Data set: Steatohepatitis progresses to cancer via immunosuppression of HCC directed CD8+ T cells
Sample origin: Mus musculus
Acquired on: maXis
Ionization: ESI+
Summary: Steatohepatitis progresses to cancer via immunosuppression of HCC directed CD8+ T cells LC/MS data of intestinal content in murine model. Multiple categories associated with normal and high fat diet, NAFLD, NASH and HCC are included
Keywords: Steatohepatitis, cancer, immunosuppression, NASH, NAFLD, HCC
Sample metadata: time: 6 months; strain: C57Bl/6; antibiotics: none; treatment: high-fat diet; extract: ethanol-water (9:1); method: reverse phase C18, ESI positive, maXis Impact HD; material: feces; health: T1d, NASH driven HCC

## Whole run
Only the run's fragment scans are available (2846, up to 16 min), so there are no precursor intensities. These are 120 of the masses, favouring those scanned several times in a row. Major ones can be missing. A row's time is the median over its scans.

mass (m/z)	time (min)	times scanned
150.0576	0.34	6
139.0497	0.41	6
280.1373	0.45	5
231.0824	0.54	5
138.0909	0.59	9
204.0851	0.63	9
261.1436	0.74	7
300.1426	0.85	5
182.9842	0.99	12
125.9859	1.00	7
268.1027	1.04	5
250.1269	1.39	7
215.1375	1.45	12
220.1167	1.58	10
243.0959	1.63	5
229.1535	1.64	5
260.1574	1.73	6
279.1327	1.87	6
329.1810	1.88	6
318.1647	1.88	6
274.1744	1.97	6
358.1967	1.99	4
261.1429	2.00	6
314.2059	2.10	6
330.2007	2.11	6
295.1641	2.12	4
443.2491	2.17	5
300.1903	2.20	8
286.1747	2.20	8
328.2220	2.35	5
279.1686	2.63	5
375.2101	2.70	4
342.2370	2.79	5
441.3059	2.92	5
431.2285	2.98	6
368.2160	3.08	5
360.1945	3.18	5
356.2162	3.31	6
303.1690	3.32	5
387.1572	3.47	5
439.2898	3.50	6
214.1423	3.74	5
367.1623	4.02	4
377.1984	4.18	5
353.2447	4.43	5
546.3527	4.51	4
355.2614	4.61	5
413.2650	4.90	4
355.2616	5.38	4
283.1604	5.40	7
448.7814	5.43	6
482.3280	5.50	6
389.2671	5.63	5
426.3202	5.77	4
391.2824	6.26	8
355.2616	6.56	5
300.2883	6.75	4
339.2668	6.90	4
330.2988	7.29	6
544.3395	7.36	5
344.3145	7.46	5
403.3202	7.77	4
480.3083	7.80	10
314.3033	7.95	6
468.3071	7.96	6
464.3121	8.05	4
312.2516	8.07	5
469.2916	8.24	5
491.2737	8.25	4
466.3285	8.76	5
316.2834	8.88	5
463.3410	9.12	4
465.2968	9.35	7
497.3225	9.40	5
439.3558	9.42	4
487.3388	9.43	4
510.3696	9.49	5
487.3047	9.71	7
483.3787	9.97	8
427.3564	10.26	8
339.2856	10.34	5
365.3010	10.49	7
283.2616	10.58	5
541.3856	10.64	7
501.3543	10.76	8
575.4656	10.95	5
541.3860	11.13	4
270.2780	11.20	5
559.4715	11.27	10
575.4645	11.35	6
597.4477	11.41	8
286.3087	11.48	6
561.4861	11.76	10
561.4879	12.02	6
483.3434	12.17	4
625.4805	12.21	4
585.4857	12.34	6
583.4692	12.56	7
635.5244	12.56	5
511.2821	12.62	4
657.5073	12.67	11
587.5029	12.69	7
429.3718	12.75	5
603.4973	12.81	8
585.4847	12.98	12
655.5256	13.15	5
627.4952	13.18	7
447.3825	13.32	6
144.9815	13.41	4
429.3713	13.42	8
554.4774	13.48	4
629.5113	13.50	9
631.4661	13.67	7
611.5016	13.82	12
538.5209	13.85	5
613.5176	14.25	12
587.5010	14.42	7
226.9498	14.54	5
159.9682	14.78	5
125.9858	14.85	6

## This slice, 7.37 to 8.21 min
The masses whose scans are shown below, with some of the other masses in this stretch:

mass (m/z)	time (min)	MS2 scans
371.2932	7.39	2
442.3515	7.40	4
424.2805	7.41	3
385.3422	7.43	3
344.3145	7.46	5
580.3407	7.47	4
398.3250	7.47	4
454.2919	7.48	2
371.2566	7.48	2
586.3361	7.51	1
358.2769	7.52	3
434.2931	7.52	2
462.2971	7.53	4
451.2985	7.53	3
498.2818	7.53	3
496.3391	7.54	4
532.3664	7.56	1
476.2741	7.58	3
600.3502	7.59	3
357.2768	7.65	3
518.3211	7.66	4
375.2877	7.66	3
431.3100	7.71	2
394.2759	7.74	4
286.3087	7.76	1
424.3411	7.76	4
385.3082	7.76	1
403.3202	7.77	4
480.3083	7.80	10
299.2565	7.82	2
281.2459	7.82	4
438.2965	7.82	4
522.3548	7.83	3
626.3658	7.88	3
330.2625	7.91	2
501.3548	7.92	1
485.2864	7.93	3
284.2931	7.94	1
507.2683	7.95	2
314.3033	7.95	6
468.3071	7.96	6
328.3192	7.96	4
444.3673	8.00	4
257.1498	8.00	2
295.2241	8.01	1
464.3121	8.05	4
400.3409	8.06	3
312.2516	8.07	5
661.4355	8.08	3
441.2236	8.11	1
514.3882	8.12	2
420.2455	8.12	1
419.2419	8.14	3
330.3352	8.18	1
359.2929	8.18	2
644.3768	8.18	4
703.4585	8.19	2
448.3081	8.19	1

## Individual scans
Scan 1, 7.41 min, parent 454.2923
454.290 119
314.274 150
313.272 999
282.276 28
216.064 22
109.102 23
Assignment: Lipid: LPE 16:0 (C21H44NO7P, [M+H]+).

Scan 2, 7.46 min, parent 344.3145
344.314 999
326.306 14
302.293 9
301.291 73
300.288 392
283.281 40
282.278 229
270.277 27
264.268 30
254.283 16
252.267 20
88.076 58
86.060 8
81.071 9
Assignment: Assigned ions: 300.288 C18H38NO2+, 282.278 C18H36NO+, 264.268 C18H34N+, 88.076 C4H10NO+. Ion formula C20H42NO3+; adduct and structure open. (p = 1.00)

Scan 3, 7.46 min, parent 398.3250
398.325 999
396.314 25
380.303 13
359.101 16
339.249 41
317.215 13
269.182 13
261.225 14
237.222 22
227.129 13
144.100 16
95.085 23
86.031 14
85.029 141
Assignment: Peaks explained: 227.129 C12H19O4+, 95.085 C7H11+. Fragments are those of a acylcarnitine. Mass fits CAR 16:1, C23H43NO4, as [M+H]+.

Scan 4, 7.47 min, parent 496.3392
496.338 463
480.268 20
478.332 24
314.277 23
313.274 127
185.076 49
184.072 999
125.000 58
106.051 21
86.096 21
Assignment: Fragment formulas: 313.274 C19H37O3+, 184.072 C5H15NO4P+, 125.000 C2H6O4P+. Ion formula C24H51NO7P+; adduct and structure open. (p = 0.99) Class: Glycerophospholipids.

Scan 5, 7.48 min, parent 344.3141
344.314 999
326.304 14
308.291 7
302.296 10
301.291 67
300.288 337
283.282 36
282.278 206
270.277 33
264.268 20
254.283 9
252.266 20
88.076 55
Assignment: Ion formula C20H42NO3+; adduct and structure open. (p = 1.00)

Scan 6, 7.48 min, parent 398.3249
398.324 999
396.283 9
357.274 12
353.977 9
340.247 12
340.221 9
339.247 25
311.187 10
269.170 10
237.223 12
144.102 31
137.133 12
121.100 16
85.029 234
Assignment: Fragments: 144.102 C7H14NO2+, 137.133 C10H17+, 121.100 C9H13+, 85.029 C4H5O2+. Ion formula C23H44NO4+; adduct and structure open. (p = 0.99) Class: Fatty Acyls.

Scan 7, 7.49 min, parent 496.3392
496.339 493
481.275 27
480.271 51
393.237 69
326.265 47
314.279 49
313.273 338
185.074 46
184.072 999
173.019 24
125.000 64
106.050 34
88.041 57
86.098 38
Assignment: Ion formula C24H51NO7P+; adduct and structure open. (p = 1.00) Class: Glycerophospholipids.

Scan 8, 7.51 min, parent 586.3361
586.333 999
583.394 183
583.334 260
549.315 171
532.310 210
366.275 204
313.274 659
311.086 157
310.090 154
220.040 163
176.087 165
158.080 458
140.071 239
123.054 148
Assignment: Tentative composition C26H53NO11P+. This scan alone may not settle the call.

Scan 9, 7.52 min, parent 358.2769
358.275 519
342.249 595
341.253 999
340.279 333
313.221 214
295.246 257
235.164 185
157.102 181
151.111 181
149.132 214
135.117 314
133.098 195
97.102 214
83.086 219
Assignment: Losses from the precursor: C2H7N to 313.221. Fragments with one fitting formula: 157.102 C12H13+, 149.132 C11H17+, 135.117 C10H15+, 97.102 C7H13+, 83.086 C6H11+.

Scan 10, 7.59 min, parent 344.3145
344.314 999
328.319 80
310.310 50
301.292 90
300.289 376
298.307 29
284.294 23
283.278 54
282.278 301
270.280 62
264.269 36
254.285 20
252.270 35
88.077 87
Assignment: Fragments: 300.289 C18H38NO2+, 284.294 C18H38NO+, 282.278 C18H36NO+, 270.280 C17H36NO+, 264.269 C18H34N+, 254.285 C17H36N+. Likely formula C20H41NO3 ([M+H]+, ion C20H42NO3+). (p = 0.71).
Structure candidates for C20H41NO3 [M+H]+, most likely first: 4-(hydroxymethyl)-2-methyl-6-tetradecyl-1,3-oxazinan-5-ol, CCCCCCCCCCCCCCC1OC(C)NC(CO)C1O, p=0.10; something else, p=0.90

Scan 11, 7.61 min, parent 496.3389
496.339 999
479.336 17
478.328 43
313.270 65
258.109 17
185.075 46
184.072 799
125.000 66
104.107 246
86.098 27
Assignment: Fragments are those of a lysophosphatidylcholine. Mass fits LPC 16:0, C24H50NO7P, as [M+H]+.

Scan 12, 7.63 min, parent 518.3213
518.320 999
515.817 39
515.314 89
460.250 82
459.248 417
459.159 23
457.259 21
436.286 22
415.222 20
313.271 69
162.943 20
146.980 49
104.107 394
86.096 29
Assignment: Tentative: LPC 16:0 (C24H50NO7P, [M+Na]+). (lysophosphatidylcholine)

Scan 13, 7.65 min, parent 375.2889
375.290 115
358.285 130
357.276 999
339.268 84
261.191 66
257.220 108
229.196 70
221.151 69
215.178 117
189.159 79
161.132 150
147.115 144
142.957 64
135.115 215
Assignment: Assigned product ions: 357.276 C24H37O2+, 161.132 C12H17+, 135.115 C10H15+. Ion formula C24H39O3+; adduct and structure open. (p = 0.99) Class: Steroids and steroid derivatives.

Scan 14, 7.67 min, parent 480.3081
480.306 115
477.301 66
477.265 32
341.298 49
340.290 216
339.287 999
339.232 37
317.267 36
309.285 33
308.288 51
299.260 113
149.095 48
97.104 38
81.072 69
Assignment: Assigned ions: 339.287 C21H39O3+, 149.095 C10H13O+. LPE 18:1, C23H46NO7P, [M+H]+; lysophosphatidylethanolamine by its class-specific fragments.

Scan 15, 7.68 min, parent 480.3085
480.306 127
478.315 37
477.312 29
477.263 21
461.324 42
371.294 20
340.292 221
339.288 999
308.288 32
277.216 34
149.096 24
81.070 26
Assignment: Lipid: LPE 18:1 (C23H46NO7P, [M+H]+).

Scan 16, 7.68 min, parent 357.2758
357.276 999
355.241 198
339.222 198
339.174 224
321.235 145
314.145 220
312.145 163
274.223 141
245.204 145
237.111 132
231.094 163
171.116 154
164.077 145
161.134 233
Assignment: Tentative composition C24H37O2+. This scan alone may not settle the call. Some main peaks are unassigned, so the spectrum may be mixed.

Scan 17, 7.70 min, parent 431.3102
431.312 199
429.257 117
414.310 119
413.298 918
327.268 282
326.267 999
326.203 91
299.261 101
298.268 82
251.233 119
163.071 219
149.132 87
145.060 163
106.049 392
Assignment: Assigned ions: 413.298 C22H41N2O5+, 326.267 C19H36NO3+. Likely formula C22H42N2O6 ([M+H]+, ion C22H43N2O6+). (p = 0.94). Class: Carboxylic acids and derivatives.
Structure candidates for C22H42N2O6 [M+H]+, most likely first: N-3-hydroxy-13-methyl-hexadecanoyl glycyl-serine, CC(C)CCCCCCCCCCCC(O)CC(=O)NCC(=O)NC(CO)C(=O)O, p=0.46; CCCCCCCCCCCCCCC(O)CC(=O)NCC(=O)NC(CO)C(=O)O (in silico), p=0.04; something else, p=0.50

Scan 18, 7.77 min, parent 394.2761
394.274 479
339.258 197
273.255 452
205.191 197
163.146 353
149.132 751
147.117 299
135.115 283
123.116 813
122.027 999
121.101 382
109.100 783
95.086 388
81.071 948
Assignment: Peaks explained: 123.116 C9H15+, 122.027 C3H8NO2S+, 109.100 C8H13+. Likely formula C23H39NO2S ([M+H]+, ion C23H40NO2S+). (p = 0.97). Class: Prenol lipids.
Structure candidates for C23H39NO2S [M+H]+, most likely first: S-geranylgeranyl-cysteine, CC(C)=CCCC(C)=CCCC(C)=CCCC(C)=CCSCC(N)C(=O)O, p=0.45; CC(C)=CCCC(C)=CCC(C=C(C)CCC=C(C)C)SCC(N)C(=O)O, p=0.06; CC(C)=CCCC(C)=CCCC(C)=CCCC(C)=CCNC(CS)C(=O)O, p=0.06; something else, p=0.43

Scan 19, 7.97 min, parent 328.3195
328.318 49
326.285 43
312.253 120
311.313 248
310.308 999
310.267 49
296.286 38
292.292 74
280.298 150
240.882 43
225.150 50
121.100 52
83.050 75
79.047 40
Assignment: Fragments: 310.308 C20H40NO+, 280.298 C19H38N+. Likely formula C20H41NO2 ([M+H]+, ion C20H42NO2+). (p = 0.85)

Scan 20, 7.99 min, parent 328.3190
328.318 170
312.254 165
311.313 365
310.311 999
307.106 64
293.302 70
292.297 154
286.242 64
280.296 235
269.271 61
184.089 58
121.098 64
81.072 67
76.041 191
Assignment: Losses from the precursor: 2 H2O to 292.297. Likely formula C20H41NO2 ([M+H]+, ion C20H42NO2+). (p = 0.80).
Structure candidates for C20H41NO2 [M+H]+, most likely first: N,N-Dimethylsphingosine, CCCCCCCCCCCCCC=CC(O)C(CO)N(C)C, p=0.07; 2-(methylamino)nonadec-4-ene-1,3-diol, CCCCCCCCCCCCCCC=CC(O)C(CO)NC, p=0.03; something else, p=0.90

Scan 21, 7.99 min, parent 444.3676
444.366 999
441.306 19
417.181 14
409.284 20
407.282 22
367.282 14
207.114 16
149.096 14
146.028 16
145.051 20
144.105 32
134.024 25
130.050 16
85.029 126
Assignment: Ion formula C25H50NO5+; adduct and structure open. This scan alone may not settle the call.

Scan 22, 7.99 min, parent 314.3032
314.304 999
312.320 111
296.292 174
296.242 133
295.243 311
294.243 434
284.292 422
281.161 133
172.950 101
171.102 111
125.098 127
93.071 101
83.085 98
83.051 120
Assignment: Losses from the precursor: H2O to 296.292, CH2O to 284.292. Tentative composition C19H40NO2+.

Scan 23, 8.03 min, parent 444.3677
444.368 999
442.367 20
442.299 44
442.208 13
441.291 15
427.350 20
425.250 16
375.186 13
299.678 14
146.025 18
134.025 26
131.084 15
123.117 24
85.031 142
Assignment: Ion formula C25H50NO5+; adduct and structure open. This scan alone may not settle the call.

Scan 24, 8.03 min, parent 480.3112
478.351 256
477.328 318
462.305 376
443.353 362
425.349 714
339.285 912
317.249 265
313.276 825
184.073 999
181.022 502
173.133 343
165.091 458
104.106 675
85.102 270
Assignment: Fragments with one fitting formula: 173.133 C13H17+, 104.106 C5H14NO+, 85.102 C6H13+. Commonly read as 104.106 (choline), though other structures fit.

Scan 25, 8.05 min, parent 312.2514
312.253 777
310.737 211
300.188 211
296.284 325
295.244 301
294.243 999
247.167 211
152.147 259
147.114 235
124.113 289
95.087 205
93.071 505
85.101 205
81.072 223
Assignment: Ion formula C18H34NO3+; adduct and structure open. Some main peaks are unassigned, so the spectrum may be mixed.

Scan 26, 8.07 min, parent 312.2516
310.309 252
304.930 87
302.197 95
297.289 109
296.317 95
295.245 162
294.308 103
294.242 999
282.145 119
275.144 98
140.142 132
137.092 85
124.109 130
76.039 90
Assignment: Losses from the precursor: H2O to 294.242. Fragment formulas: 294.242 C18H32NO2+, 140.142 C9H18N+, 76.039 C2H6NO2+. Tentative composition C18H34NO3+. (p = 0.84)

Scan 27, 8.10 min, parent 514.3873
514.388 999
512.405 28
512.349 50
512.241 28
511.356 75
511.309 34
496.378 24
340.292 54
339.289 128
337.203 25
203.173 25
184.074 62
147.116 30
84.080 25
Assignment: Losses from the precursor: H2O to 496.378. Fragments with one fitting formula: 147.116 C11H15+, 84.080 C5H10N+. Commonly read as 84.080 (lysine or pipecolate immonium), though other structures fit.

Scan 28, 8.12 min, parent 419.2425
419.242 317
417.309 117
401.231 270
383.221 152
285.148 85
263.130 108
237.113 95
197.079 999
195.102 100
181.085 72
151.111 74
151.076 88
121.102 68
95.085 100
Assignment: Losses from the precursor: H2O to 401.231, 2 H2O to 383.221. Tentative composition C24H35O6+. (p = 0.63)

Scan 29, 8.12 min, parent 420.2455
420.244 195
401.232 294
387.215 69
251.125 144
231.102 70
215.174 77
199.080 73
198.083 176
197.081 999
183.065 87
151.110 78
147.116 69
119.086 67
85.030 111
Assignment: Tentative composition C24H35O6+. The selected precursor is its M+1 isotope peak. (p = 0.59)

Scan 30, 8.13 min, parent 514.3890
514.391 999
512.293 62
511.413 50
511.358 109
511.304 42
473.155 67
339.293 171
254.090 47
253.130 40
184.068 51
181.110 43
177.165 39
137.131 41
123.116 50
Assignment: Tentative composition C32H52NO4+. This scan alone may not settle the call.

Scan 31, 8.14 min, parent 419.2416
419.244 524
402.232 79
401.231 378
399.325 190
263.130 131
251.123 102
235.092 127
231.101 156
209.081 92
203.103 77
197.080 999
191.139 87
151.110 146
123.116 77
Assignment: Ion formula C24H35O6+; adduct and structure open. (p = 1.00) Class: Prenol lipids.

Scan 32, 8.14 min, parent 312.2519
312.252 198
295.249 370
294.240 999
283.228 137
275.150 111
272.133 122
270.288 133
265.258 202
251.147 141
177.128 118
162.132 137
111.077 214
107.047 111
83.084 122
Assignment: Ion formula C18H34NO3+; adduct and structure open.

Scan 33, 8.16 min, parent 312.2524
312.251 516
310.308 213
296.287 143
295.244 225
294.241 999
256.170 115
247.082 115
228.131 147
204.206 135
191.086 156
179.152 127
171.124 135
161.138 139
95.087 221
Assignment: Losses from the precursor: H2O to 294.241. Ion formula C18H34NO3+; adduct and structure open. Some main peaks are unassigned, so the spectrum may be mixed.

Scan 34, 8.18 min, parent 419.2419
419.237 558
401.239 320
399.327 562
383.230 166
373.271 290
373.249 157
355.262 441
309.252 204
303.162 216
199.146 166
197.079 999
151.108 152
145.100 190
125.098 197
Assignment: Fragments with one fitting formula: 145.100 C11H13+.

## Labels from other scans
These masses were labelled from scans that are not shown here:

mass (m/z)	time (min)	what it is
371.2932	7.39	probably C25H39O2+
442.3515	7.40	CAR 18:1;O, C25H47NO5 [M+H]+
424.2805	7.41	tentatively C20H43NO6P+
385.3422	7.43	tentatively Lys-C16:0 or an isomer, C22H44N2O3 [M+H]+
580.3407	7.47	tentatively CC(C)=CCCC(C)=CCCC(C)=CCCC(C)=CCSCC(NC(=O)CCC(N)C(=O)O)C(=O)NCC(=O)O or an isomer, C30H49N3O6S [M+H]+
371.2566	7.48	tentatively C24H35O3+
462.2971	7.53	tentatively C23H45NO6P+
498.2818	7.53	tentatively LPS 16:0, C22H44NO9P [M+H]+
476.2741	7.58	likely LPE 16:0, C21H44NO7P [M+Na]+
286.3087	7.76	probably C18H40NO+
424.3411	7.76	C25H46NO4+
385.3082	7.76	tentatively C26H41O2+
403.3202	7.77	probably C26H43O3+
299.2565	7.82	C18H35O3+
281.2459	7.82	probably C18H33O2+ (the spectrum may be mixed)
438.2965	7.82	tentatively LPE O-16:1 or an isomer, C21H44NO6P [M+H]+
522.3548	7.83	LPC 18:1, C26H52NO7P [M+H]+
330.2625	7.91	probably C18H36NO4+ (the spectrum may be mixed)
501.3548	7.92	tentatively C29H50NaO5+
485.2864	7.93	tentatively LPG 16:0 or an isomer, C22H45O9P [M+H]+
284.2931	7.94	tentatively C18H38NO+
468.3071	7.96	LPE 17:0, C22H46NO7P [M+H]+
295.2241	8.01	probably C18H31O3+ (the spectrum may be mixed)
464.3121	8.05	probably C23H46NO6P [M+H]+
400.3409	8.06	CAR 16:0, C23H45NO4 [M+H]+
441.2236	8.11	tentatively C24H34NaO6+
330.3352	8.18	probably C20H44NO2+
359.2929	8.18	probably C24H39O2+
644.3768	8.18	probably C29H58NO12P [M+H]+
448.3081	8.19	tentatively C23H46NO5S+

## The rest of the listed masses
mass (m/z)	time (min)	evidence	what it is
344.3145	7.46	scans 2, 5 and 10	probably C20H41NO3 [M+H]+
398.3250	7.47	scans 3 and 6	CAR 16:1, C23H43NO4 [M+H]+
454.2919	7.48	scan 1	LPE 16:0, C21H44NO7P [M+H]+
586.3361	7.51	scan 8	tentatively C26H53NO11P+
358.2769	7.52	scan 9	unknown
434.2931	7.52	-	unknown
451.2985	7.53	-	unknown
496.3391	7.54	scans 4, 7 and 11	LPC 16:0, C24H50NO7P [M+H]+
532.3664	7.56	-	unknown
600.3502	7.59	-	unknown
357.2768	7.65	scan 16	tentatively C24H37O2+ (the spectrum may be mixed)
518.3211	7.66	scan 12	tentatively LPC 16:0 or an isomer, C24H50NO7P [M+Na]+
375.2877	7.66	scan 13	C24H39O3+
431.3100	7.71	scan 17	probably C22H42N2O6 [M+H]+
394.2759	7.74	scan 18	probably C23H39NO2S [M+H]+
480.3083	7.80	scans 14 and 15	LPE 18:1, C23H46NO7P [M+H]+
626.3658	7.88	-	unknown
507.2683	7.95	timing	probably [M+Na]+ of the molecule that gives 485.2864 (tentatively LPG 16:0 or an isomer)
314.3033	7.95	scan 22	tentatively C19H40NO2+
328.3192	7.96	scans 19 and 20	probably C20H41NO2 [M+H]+
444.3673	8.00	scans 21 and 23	probably C25H50NO5+
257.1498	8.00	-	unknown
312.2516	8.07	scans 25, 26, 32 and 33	probably C18H34NO3+ (the spectrum may be mixed)
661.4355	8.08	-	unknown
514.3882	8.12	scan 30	tentatively C32H52NO4+
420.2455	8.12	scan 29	perhaps an isotope peak of C24H35O6+
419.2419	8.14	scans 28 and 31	tentatively C24H35O6+
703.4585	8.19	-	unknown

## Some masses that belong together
- At 7.93 min, 2 masses probably come from one molecule, tentatively LPG 16:0 or an isomer (C22H45O9P): 485.2864 [M+H]+ and 507.2683 [M+Na]+.